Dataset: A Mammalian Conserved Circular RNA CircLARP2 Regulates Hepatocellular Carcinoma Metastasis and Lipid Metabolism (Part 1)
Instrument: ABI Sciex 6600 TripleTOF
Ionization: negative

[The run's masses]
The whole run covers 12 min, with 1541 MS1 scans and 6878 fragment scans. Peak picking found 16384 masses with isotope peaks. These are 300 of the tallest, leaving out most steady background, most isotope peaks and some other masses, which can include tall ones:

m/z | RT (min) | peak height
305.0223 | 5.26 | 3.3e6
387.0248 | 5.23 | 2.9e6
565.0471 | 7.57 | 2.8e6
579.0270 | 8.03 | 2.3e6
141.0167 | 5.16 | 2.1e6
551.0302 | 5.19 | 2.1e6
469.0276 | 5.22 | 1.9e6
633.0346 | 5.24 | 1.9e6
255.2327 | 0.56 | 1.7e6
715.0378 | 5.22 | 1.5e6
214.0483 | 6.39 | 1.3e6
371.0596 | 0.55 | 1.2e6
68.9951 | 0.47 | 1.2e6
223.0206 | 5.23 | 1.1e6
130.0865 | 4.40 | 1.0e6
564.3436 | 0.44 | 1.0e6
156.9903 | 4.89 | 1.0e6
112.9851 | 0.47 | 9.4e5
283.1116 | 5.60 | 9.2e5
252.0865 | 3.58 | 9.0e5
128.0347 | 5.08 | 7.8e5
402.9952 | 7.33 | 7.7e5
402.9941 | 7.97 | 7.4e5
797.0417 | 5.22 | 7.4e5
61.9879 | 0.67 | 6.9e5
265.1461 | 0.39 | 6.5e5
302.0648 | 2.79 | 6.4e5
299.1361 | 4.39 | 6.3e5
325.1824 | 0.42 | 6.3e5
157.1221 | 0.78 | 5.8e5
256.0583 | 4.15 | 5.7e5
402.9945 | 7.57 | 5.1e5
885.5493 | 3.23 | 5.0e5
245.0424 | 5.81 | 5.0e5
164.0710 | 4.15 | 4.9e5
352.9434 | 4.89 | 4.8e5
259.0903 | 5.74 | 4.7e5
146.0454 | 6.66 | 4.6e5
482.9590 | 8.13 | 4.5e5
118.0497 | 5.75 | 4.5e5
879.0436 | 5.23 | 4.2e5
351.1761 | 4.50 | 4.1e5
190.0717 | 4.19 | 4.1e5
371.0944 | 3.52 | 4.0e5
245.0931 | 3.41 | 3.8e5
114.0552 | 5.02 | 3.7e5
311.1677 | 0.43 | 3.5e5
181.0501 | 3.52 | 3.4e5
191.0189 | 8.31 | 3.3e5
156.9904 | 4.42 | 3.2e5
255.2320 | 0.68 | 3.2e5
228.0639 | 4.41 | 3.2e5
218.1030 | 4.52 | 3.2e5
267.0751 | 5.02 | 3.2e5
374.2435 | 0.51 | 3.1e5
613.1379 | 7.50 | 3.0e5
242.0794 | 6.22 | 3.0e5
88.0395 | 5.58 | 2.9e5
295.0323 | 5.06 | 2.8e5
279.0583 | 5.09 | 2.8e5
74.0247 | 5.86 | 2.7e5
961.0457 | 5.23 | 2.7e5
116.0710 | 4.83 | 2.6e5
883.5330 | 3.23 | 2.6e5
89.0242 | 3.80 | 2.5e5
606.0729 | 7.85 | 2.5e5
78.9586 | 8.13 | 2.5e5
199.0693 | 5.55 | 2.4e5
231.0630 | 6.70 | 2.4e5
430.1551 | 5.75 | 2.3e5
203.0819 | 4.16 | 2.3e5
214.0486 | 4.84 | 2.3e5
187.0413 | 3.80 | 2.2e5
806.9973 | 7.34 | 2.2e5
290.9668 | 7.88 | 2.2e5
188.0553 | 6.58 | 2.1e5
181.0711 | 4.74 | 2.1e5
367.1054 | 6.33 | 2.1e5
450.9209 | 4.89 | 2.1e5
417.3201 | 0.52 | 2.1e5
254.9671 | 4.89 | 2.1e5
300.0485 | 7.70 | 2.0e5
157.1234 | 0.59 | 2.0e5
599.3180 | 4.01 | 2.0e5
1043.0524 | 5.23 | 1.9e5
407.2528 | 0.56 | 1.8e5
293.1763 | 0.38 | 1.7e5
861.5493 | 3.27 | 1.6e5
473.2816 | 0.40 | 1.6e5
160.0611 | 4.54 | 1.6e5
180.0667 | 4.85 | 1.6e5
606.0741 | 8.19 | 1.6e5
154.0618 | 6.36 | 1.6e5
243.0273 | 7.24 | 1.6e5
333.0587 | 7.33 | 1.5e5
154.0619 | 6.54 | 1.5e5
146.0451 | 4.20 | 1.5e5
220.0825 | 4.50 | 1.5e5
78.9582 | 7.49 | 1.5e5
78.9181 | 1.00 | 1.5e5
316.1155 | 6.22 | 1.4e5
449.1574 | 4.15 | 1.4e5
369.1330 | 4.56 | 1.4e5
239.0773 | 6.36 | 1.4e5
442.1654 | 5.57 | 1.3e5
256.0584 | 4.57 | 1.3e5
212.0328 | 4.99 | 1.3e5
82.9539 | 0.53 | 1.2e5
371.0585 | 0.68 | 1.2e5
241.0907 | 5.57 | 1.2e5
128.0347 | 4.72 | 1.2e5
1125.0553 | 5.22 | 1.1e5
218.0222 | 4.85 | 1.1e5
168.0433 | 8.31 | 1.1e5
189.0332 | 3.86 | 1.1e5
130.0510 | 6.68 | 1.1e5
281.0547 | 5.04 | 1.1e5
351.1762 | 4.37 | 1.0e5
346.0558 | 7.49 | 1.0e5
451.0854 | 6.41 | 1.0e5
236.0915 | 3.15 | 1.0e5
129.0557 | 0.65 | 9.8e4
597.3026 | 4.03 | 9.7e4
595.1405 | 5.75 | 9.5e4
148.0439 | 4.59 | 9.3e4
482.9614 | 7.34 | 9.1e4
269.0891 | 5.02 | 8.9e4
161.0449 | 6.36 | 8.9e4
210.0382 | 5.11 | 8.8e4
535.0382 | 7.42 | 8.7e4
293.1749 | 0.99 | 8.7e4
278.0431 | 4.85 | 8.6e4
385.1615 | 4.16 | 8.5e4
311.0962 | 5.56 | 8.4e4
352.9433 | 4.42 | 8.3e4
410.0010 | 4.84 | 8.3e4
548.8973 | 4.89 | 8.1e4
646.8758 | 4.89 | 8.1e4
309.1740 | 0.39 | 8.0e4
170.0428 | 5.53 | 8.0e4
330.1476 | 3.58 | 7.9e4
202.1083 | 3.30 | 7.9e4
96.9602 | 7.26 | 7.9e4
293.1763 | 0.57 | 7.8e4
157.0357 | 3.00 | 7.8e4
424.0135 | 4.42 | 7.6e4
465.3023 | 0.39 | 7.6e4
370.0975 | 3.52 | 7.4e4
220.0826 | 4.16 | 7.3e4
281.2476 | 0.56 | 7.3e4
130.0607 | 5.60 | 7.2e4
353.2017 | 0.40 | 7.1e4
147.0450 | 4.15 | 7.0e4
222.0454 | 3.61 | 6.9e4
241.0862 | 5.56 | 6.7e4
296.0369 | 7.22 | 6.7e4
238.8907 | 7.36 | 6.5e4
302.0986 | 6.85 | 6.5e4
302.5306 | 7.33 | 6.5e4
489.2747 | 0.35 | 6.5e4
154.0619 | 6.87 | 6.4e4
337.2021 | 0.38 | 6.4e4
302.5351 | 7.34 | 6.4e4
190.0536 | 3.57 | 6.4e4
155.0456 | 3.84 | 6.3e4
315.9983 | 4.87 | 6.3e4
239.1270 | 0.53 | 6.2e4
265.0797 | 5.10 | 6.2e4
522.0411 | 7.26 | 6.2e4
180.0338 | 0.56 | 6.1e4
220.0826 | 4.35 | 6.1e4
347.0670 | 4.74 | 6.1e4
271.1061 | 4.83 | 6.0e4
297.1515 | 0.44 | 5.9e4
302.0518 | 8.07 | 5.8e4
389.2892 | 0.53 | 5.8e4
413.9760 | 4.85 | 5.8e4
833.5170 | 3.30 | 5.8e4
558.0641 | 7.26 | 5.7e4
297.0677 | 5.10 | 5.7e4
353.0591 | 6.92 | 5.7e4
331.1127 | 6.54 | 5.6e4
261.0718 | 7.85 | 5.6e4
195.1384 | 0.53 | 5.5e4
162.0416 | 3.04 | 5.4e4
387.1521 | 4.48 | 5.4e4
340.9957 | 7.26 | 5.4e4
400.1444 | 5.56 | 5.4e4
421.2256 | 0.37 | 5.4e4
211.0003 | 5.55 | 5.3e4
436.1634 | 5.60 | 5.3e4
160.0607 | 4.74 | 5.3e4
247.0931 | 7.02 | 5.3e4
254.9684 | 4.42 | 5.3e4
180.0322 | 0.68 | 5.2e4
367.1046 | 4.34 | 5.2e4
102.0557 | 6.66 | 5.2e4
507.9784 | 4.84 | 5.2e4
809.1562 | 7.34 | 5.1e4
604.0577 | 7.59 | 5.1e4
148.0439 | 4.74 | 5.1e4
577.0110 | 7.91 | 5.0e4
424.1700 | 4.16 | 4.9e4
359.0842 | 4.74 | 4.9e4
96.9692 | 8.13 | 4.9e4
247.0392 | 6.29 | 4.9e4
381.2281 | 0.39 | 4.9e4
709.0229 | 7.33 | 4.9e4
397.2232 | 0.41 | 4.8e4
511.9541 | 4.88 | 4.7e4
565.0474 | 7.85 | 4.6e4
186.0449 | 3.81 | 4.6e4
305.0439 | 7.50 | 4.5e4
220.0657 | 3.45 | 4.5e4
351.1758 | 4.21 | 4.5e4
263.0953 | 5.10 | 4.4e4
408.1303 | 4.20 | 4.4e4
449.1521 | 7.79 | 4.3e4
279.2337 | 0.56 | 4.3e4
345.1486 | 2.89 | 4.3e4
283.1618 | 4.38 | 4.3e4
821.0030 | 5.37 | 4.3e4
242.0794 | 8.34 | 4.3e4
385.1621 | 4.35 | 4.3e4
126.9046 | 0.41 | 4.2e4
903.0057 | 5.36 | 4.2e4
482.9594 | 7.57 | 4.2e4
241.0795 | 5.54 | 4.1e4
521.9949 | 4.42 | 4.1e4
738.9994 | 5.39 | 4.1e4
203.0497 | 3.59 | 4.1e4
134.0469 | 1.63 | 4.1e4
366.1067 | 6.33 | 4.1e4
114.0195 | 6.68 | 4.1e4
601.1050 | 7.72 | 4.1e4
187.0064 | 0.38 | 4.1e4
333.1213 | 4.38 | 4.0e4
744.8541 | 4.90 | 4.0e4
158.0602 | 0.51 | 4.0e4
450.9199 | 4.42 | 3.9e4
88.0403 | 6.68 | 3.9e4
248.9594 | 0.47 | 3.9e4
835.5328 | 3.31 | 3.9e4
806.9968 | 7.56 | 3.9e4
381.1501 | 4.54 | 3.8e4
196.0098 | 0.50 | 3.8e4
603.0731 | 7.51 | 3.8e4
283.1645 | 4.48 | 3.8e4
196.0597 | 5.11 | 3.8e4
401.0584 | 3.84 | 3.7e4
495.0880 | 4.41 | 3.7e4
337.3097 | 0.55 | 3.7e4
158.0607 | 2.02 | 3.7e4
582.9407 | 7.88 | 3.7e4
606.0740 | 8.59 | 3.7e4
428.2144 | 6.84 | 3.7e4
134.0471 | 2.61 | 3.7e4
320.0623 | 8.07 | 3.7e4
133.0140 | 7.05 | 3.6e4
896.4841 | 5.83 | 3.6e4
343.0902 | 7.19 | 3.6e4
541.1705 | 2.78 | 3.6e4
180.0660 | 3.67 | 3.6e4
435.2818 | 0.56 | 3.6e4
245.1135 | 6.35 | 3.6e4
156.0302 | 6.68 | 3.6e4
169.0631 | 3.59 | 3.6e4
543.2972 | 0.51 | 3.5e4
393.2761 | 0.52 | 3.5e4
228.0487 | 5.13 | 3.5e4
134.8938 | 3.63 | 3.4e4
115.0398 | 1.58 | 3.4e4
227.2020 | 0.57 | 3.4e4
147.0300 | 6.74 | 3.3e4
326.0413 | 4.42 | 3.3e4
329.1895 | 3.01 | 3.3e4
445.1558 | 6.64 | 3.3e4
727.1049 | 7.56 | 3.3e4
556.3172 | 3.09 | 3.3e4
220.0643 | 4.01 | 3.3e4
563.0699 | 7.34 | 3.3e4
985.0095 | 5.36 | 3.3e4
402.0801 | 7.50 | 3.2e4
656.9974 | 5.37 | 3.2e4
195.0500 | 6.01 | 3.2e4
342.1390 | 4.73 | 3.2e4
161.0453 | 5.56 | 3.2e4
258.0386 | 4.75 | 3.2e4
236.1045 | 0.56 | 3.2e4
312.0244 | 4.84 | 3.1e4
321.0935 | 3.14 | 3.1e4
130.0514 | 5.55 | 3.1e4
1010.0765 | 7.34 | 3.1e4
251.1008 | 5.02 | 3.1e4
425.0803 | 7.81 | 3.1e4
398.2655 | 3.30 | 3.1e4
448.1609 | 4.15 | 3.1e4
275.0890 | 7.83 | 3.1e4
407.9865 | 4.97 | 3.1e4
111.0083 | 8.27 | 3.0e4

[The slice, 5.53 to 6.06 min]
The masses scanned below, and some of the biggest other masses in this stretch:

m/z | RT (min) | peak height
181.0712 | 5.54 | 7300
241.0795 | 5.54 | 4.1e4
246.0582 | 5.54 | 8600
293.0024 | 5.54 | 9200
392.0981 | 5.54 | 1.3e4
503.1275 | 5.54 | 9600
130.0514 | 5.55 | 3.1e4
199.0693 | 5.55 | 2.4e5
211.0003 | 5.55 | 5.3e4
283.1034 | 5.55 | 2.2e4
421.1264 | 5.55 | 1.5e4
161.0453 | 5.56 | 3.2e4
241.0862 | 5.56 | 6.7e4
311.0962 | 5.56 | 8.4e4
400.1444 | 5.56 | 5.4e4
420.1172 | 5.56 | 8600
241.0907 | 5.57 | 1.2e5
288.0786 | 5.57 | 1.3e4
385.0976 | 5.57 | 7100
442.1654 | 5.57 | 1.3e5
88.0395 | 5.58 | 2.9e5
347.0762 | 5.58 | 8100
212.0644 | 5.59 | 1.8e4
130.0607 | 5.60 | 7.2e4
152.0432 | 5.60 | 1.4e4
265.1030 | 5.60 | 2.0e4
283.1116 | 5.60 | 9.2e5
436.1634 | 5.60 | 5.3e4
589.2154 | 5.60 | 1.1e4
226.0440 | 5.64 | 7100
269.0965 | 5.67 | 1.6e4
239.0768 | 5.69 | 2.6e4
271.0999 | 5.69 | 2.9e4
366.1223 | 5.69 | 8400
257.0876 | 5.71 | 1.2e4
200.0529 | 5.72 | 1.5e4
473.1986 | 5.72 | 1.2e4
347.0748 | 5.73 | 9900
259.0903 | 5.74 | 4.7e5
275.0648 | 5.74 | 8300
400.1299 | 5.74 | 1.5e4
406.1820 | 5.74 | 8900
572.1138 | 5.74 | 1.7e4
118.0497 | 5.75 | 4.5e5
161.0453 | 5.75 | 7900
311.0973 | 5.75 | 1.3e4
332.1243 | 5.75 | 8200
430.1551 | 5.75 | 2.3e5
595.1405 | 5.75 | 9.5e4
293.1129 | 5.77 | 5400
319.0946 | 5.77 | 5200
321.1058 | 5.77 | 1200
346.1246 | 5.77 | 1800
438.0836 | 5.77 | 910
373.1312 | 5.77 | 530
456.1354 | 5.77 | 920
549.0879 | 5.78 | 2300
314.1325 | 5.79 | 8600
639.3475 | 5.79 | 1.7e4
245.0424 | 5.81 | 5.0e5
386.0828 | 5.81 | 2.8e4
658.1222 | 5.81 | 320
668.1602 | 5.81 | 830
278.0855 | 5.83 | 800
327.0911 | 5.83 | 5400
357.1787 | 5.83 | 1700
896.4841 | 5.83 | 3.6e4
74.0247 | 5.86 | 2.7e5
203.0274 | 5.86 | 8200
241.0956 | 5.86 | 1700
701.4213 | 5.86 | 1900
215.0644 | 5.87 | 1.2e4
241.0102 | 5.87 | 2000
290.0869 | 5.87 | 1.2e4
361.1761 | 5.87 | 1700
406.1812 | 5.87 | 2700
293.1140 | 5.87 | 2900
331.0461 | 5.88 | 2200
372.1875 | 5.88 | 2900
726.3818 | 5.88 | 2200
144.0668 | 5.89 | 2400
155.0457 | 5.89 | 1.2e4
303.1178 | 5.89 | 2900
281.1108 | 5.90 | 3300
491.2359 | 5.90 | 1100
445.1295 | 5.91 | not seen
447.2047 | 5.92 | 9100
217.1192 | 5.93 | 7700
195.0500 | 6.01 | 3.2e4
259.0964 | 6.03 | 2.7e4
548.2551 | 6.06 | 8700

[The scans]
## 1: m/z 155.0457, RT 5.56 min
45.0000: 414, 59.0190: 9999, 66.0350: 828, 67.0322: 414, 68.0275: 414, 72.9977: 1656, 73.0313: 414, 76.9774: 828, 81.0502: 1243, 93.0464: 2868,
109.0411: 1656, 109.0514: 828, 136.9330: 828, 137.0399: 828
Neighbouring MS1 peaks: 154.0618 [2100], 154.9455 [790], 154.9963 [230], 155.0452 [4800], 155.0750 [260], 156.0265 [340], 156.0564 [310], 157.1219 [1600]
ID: Neutral losses: CH2O2 to 109.0411. By mass alone: 66.0350 C4H4N-.

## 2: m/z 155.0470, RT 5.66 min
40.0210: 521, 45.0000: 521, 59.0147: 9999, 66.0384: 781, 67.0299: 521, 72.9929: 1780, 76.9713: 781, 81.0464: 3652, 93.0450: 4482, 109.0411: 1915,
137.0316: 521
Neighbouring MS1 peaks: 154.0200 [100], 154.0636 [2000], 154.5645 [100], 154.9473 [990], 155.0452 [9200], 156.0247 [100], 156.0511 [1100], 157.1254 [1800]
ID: Ion formula C6H7N2O3-; adduct and structure open. Confidence 1.00. Class: Azoles.
Fragment ions:
- 109.0411 = C5H5N2O-
- 93.0450 = C5H5N2-
- 81.0464 = C4H5N2-
- 72.9929 = C2HO3-
- 67.0299 = C3H3N2-
- 59.0147 = C2H3O2-

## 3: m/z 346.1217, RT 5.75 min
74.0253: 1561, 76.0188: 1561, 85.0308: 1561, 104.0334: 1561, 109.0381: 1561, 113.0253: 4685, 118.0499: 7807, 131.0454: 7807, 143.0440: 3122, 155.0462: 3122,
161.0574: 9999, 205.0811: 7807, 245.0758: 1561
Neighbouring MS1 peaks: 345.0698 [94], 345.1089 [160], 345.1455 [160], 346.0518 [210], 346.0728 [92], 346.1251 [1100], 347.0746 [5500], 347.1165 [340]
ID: Neutral losses: C8H13NO5 to 143.0440. By mass alone: 118.0499 C4H8NO3-, 113.0253 C5H5O3-, 85.0308 C4H5O2-, 74.0253 C2H4NO2-. Possible markers: 113.0253 (hexuronic acid or hexose fragment), 74.0253 (glycinate).

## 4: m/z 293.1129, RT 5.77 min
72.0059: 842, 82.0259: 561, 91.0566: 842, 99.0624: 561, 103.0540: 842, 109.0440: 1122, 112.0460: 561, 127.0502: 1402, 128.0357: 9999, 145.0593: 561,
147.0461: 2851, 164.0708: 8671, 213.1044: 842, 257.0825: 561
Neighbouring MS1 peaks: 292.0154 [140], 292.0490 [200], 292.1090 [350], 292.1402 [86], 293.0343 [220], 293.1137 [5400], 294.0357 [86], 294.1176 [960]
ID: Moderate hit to Glutamylphenylalanine, c1cccc(CC(NC(=O)CCC(N)C(=O)O)C(=O)O)c1; C14H18N2O5 as [M-H]-. The formula is firmer than the structure.
Fragment ions:
- 213.1044 = C13H13N2O-
- 164.0708 = C9H10NO2-
- 147.0461 = C9H7O2-
- 128.0357 = C5H6NO3-
- 127.0502 = C5H7N2O2-
- 103.0540 = C8H7-
- 91.0566 = C7H7-

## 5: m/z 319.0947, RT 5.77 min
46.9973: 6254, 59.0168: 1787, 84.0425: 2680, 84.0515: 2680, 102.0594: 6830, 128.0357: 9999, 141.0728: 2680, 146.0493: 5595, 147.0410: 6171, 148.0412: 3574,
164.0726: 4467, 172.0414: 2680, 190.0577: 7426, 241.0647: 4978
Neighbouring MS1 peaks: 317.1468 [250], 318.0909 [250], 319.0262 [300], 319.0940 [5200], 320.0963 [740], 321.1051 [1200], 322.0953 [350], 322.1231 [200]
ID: Best ion formula, uncertain: C15H15N2O6-. This ion alone may not settle the call. Confidence 0.58.
Fragment ions:
- 172.0414 = C10H6NO2-
- 164.0726 = C9H10NO2-
- 148.0412 = C8H6NO2-
- 147.0410 = C4H7N2O4-
- 128.0357 = C5H6NO3-

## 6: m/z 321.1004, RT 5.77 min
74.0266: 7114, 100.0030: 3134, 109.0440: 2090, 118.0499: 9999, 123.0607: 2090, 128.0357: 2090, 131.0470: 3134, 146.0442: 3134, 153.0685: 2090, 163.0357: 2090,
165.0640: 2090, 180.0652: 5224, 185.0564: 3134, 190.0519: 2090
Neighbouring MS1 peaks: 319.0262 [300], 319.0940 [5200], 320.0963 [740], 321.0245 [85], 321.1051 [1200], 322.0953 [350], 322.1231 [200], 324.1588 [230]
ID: By mass alone: 118.0499 C4H8NO3-, 100.0030 C3H2NO3-.

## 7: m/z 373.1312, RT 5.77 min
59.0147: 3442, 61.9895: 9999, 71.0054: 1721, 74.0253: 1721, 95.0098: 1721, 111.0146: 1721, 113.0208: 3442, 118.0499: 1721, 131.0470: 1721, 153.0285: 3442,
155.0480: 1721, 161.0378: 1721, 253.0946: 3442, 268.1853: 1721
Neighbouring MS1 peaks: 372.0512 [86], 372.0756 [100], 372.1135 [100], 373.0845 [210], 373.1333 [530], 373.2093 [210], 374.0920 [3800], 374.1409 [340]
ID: By mass alone: 118.0499 C4H8NO3-, 74.0253 C2H4NO2-, 59.0147 C2H3O2-. Possible markers: 74.0253 (glycinate). The spectrum may be mixed.

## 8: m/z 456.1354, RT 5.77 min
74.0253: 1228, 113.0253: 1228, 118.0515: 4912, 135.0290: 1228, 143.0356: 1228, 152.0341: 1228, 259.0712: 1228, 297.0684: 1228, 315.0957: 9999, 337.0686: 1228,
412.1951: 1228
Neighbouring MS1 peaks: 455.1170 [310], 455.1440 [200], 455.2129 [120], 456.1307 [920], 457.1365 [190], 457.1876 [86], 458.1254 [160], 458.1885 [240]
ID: By mass alone: 113.0253 C5H5O3-, 74.0253 C2H4NO2-. Tentative formulas, best first: C20H26NO9S- 0.20.

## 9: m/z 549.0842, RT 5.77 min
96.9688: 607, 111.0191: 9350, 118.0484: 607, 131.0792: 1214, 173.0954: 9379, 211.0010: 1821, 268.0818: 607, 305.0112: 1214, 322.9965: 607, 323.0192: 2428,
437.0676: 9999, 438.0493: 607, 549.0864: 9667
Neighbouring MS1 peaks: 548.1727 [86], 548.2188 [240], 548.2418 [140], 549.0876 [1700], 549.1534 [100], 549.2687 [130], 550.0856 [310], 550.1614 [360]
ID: Best ion formula, uncertain: C18H22N4O14P-. Confidence 0.51.
Fragment ions:
- 549.0864 = C18H22N4O14P- precursor
- 268.0818 = C12H14NO6-
- 111.0191 = C4H3N2O2-
- 96.9688 = H2O4P-

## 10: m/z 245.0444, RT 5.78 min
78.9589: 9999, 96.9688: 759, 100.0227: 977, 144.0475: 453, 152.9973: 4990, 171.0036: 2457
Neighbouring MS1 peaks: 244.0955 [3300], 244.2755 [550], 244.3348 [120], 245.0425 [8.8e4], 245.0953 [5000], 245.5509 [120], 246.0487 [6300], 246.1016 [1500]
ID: Ion formula C6H14O8P-; adduct and structure open. Confidence 1.00.
Fragment ions:
- 152.9973 = C3H6O5P-
- 96.9688 = H2O4P-
- 78.9589 = O3P-

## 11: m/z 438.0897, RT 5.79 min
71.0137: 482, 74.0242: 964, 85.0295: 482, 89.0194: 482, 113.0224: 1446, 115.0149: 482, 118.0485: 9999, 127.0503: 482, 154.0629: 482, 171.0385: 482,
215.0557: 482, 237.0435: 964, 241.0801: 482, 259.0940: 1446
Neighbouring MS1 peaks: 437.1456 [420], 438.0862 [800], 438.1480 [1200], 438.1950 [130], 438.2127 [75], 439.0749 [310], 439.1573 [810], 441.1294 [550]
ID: By mass alone: 74.0242 C2H4NO2-. The spectrum may be mixed.

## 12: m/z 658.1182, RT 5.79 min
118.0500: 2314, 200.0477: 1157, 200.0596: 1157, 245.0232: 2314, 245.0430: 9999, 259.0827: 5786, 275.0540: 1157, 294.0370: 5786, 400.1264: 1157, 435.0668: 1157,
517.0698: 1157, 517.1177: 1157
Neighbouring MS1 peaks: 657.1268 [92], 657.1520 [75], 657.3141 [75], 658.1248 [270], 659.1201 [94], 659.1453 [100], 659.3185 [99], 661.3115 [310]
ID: By mass alone: 118.0500 C4H8NO3-. Tentative formulas, best first: C26H29NO17P- 0.13.

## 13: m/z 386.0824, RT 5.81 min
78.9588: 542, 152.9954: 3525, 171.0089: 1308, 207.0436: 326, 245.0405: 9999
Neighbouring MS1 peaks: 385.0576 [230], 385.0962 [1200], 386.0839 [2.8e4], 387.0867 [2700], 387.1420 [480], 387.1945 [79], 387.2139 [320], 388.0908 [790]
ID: Tentative formulas, best first: C12H21NO11P- 0.21.

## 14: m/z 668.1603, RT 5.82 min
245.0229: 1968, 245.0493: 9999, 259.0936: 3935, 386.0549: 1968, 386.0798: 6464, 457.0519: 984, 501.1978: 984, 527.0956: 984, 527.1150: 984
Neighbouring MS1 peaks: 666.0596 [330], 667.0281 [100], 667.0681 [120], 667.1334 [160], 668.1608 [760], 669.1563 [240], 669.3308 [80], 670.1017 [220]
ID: Tentative formulas, best first: C25H35NO18P- 0.28.

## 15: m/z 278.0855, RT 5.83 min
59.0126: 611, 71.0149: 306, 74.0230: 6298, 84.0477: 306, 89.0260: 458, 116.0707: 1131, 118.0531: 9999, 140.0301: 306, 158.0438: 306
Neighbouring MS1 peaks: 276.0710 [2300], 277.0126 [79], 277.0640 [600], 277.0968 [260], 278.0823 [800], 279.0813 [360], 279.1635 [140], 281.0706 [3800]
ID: By mass alone: 116.0707 C5H10NO2-, 59.0126 C2H3O2-.

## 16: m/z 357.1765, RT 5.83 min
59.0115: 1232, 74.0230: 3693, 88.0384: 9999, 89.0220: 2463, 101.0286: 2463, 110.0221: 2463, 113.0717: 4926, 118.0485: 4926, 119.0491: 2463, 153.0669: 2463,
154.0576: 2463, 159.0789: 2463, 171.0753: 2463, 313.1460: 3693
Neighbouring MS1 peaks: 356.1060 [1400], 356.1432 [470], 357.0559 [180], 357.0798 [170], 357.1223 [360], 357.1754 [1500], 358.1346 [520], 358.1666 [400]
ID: Not annotated.

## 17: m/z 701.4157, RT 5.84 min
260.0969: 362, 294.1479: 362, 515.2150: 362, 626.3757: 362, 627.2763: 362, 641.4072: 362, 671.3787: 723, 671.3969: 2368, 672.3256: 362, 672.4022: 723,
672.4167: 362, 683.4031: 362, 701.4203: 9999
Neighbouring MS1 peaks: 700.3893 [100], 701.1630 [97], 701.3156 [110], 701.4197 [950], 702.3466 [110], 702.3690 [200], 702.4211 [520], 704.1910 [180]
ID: Neutral losses: H2O to 683.4031. Tentative formulas, best first: C42H57N2O7- 0.15.

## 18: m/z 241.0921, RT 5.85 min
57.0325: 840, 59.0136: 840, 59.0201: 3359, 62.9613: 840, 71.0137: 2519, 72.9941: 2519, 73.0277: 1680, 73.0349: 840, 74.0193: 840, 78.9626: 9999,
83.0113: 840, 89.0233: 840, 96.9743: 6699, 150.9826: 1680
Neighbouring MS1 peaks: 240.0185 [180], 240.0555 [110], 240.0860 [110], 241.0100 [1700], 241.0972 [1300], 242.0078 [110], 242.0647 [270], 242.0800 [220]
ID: By mass alone: 89.0233 C3H5O3-, 72.9941 C2HO3-, 71.0137 C3H3O2-, 59.0136 C2H3O2-.

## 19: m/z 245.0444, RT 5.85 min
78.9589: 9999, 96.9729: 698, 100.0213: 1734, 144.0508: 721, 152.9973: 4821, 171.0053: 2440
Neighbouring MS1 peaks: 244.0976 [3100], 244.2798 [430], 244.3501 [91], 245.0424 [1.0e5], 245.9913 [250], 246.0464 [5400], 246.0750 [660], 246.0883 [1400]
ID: Ion formula C6H14O8P-; adduct and structure open. Confidence 1.00.
Fragment ions:
- 171.0053 = C3H8O6P-
- 152.9973 = C3H6O5P-
- 78.9589 = O3P-

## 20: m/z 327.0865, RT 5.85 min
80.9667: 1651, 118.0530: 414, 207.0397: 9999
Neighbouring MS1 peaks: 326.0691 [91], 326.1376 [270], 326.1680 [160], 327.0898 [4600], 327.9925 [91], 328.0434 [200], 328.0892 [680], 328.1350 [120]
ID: Tentative formulas, best first: C10H19N2O8S- 0.48.

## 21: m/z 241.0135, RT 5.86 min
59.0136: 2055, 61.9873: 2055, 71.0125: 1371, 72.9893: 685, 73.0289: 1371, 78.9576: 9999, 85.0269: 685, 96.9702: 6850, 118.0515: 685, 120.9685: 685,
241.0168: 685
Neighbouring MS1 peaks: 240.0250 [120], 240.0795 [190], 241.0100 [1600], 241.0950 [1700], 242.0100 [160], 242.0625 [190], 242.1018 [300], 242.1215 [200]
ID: Ion formula C6H10O8P-; adduct and structure open. Confidence 0.99.
Fragment ions:
- 120.9685 = C2H2O4P-
- 96.9702 = H2O4P-
- 78.9576 = O3P-
- 73.0289 = C3H5O2-
- 71.0125 = C3H3O2-
- 59.0136 = C2H3O2-

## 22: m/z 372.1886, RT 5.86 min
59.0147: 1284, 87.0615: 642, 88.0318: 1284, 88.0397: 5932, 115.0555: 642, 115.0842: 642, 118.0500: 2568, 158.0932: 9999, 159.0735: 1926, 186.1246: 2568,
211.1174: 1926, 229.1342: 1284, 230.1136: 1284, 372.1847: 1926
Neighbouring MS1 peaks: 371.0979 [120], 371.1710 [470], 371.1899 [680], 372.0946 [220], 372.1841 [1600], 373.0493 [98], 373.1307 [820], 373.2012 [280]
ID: Likely formula C15H27N5O6 ([M-H]-, ion C15H26N5O6-). Confidence 0.77.
Chance of each structure for C15H27N5O6 [M-H]-:
- CC(N)C(=O)NC(C)C(=O)NC(C)C(=O)NC(C)C(=O)NC(C)C(=O)O, p=44%
- CNCC(=O)NC(C)C(=O)NC(C)C(=O)NC(C)C(=O)NC(C)C(=O)O (in silico), p=3%
- none of these, p=53%
Fragment ions:
- 372.1847 = C15H26N5O6- precursor
- 230.1136 = C9H16N3O4-
- 229.1342 = C14H17N2O-
- 211.1174 = C8H19O6-
- 186.1246 = C8H16N3O2-
- 158.0932 = C6H12N3O2-
- 118.0500 = C4H8NO3-
- 115.0555 = C9H7-
- 88.0397 = C3H6NO2-
- 59.0147 = C2H3O2-

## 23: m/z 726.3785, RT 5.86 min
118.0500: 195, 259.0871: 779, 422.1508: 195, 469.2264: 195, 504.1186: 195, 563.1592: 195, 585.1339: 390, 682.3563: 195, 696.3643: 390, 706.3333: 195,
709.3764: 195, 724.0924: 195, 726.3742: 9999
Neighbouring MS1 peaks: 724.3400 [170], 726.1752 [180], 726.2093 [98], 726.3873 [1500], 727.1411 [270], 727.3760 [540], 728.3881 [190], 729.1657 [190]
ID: Neutral losses: CH2O to 696.3643. By mass alone: 118.0500 C4H8NO3-.

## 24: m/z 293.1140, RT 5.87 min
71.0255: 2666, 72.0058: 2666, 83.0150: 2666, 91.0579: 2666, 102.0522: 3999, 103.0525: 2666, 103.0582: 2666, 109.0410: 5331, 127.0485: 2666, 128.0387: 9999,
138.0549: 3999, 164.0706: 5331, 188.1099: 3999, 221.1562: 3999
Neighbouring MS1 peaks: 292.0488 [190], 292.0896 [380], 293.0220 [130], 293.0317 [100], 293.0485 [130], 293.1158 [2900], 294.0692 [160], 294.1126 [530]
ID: Best ion formula, uncertain: C14H17N2O5-.

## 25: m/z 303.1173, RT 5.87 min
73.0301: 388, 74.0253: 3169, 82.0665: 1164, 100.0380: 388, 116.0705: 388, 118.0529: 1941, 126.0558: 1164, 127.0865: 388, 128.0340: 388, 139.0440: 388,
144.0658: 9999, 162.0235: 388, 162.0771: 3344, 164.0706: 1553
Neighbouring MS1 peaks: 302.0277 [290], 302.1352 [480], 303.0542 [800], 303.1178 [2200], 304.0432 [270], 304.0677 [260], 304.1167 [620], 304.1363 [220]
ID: By mass alone: 82.0665 C5H8N-, 74.0253 C2H4NO2-. Possible markers: 74.0253 (glycinate). Tentative formulas, best first: C12H19N2O7- 0.09.

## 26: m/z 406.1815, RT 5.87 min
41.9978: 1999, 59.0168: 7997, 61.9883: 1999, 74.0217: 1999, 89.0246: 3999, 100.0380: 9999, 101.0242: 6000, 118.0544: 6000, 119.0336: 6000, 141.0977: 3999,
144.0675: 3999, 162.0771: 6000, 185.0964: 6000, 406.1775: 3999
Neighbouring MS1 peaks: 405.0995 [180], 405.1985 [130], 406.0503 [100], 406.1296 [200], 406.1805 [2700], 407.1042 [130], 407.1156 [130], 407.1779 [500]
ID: Best ion formula, uncertain: C16H28N3O9-. A better scan would help confirm this. Confidence 0.87.
Fragment ions:
- 185.0964 = C13H13O-
- 162.0771 = C6H12NO4-
- 144.0675 = C6H10NO3-
- 101.0242 = C4H5O3-
- 89.0246 = C3H5O3-
- 41.9978 = CNO-

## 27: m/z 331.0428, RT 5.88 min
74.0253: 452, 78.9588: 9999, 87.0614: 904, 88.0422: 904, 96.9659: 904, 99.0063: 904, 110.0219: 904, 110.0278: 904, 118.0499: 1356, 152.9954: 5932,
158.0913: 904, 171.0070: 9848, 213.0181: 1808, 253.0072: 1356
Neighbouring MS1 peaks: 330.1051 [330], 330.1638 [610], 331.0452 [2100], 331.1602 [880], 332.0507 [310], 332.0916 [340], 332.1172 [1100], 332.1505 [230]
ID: Likely formula C9H17O11P ([M-H]-, ion C9H16O11P-). Confidence 0.91.
Fragment ions:
- 213.0181 = C5H10O7P-
- 171.0070 = C3H8O6P-
- 152.9954 = C3H6O5P-
- 78.9588 = O3P-

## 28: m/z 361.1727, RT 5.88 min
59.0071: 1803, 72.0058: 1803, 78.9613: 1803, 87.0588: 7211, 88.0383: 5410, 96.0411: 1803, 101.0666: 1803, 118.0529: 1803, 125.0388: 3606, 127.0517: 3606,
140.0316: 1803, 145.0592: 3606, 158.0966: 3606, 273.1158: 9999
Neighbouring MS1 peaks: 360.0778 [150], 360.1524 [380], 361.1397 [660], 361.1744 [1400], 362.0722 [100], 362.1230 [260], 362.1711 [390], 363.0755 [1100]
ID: Best ion formula, uncertain: C14H25N4O7-. This ion alone may not settle the call.

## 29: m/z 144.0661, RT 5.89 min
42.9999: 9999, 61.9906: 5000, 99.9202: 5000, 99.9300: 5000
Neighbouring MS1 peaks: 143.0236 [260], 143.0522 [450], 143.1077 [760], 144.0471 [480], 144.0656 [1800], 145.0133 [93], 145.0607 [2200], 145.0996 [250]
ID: Comes out with scan 26, which has this ion among its fragments, so it may be a piece formed before the scan. Without that clue: Best ion formula, uncertain: C6H10NO3-. This ion alone may not settle the call. Much of the strong signal is not assigned to this ion.

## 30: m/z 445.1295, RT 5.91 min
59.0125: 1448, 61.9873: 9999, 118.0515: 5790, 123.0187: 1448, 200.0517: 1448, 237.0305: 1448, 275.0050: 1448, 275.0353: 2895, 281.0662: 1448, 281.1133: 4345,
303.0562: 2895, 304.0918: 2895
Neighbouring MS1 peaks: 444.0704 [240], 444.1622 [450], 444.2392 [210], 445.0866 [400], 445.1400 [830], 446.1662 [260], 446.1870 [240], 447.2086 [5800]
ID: By mass alone: 59.0125 C2H3O2-.

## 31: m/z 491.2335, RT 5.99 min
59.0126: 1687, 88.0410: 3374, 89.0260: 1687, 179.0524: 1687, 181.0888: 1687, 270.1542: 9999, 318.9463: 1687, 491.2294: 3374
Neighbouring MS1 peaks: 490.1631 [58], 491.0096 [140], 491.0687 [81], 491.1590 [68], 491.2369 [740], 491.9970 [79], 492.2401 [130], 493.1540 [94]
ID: By mass alone: 88.0410 C3H6NO2-, 59.0126 C2H3O2-.

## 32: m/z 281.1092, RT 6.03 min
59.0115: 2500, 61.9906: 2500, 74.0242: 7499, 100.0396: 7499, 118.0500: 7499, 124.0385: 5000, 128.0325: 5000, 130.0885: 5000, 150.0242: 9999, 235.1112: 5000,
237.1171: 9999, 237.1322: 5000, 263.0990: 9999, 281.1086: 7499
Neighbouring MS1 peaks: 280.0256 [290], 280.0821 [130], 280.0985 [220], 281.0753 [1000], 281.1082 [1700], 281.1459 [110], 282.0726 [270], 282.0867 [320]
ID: Neutral losses: H2O to 263.0990. By mass alone: 118.0500 C4H8NO3-, 74.0242 C2H4NO2-. Possible markers: 74.0242 (glycinate). Tentative formulas, best first: C12H17N4O2S- 0.20.

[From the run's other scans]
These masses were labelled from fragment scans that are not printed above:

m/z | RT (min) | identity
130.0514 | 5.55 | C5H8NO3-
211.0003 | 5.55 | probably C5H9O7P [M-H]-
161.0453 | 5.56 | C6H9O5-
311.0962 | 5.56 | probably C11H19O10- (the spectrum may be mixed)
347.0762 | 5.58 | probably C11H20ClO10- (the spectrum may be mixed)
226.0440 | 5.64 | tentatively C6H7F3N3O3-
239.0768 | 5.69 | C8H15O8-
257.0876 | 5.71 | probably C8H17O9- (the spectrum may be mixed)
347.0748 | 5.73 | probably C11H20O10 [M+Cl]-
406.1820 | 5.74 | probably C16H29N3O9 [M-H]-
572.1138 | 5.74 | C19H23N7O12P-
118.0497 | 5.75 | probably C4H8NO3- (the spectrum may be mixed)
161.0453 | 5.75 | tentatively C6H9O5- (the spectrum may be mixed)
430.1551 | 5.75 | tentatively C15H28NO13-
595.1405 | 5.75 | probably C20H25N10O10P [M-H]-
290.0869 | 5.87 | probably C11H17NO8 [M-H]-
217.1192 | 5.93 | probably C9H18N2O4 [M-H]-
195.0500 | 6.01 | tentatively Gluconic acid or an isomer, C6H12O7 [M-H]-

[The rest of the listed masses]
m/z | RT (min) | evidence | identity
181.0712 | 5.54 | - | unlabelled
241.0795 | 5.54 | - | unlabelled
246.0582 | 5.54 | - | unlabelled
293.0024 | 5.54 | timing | probably [M-H+CH3COONa]- of the molecule that gives 211.0003 (C5H9O7P)
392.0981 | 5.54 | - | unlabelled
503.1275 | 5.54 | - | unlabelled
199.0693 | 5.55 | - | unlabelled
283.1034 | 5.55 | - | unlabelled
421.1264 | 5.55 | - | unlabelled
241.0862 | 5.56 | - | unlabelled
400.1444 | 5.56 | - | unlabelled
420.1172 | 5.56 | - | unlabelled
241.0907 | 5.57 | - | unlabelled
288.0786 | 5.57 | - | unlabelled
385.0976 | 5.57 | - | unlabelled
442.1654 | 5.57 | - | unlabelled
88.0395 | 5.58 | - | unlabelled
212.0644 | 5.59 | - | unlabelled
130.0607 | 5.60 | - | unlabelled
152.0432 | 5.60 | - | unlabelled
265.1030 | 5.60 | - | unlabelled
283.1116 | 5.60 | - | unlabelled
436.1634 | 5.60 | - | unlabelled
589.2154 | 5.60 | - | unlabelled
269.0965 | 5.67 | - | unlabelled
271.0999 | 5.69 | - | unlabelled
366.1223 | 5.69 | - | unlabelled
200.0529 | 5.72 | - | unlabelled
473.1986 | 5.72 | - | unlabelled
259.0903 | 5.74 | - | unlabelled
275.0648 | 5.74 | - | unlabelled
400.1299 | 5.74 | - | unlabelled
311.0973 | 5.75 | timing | probably [M-H]- of the molecule that gives 347.0748 (C11H20O10)
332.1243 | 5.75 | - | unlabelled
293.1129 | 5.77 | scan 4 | tentatively Glutamylphenylalanine or an isomer, C14H18N2O5 [M-H]-
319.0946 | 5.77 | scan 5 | tentatively C15H15N2O6-
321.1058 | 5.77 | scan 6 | unlabelled
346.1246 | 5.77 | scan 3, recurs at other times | unlabelled (perhaps background, or a peak's tail)
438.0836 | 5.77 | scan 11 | unlabelled
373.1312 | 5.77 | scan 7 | unlabelled
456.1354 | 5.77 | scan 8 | unlabelled
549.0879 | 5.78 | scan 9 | tentatively C18H22N4O14P-
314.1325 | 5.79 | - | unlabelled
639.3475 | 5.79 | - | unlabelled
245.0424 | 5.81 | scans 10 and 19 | C6H14O8P-
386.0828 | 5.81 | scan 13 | unlabelled
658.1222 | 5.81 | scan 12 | unlabelled
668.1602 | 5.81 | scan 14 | unlabelled
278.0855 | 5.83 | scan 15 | unlabelled
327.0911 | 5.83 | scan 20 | unlabelled
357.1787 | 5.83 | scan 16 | unlabelled
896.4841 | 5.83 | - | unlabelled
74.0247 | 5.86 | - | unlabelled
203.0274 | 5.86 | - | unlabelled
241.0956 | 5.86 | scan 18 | unlabelled
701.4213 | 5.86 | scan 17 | unlabelled
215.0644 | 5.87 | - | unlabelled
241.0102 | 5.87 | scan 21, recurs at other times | C6H10O8P- (perhaps background, or a peak's tail)
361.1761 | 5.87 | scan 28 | tentatively C14H25N4O7-
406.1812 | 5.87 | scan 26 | tentatively C16H28N3O9-
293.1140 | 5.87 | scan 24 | tentatively C14H17N2O5-
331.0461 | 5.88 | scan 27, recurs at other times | probably C9H17O11P [M-H]- (perhaps background, or a peak's tail)
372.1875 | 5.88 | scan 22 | probably C15H27N5O6 [M-H]-
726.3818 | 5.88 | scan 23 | unlabelled
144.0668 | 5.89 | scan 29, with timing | C6H10NO3-, probably an in-source fragment of the molecule that gives 406.1812 (tentatively C16H28N3O9-)
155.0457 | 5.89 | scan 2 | C6H7N2O3-
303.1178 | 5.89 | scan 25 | unlabelled
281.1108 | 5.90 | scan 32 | unlabelled
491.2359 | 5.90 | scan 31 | unlabelled
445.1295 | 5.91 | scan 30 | unlabelled
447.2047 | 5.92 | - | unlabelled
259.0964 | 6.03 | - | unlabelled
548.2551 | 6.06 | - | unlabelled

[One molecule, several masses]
- At 5.55 min, 2 masses probably come from one molecule, C5H9O7P: 211.0003 [M-H]- and 293.0024 [M-H+CH3COONa]-.
- At 5.73 min, 2 masses probably come from one molecule, C11H20O10: 347.0748 [M+Cl]- and 311.0973 [M-H]-.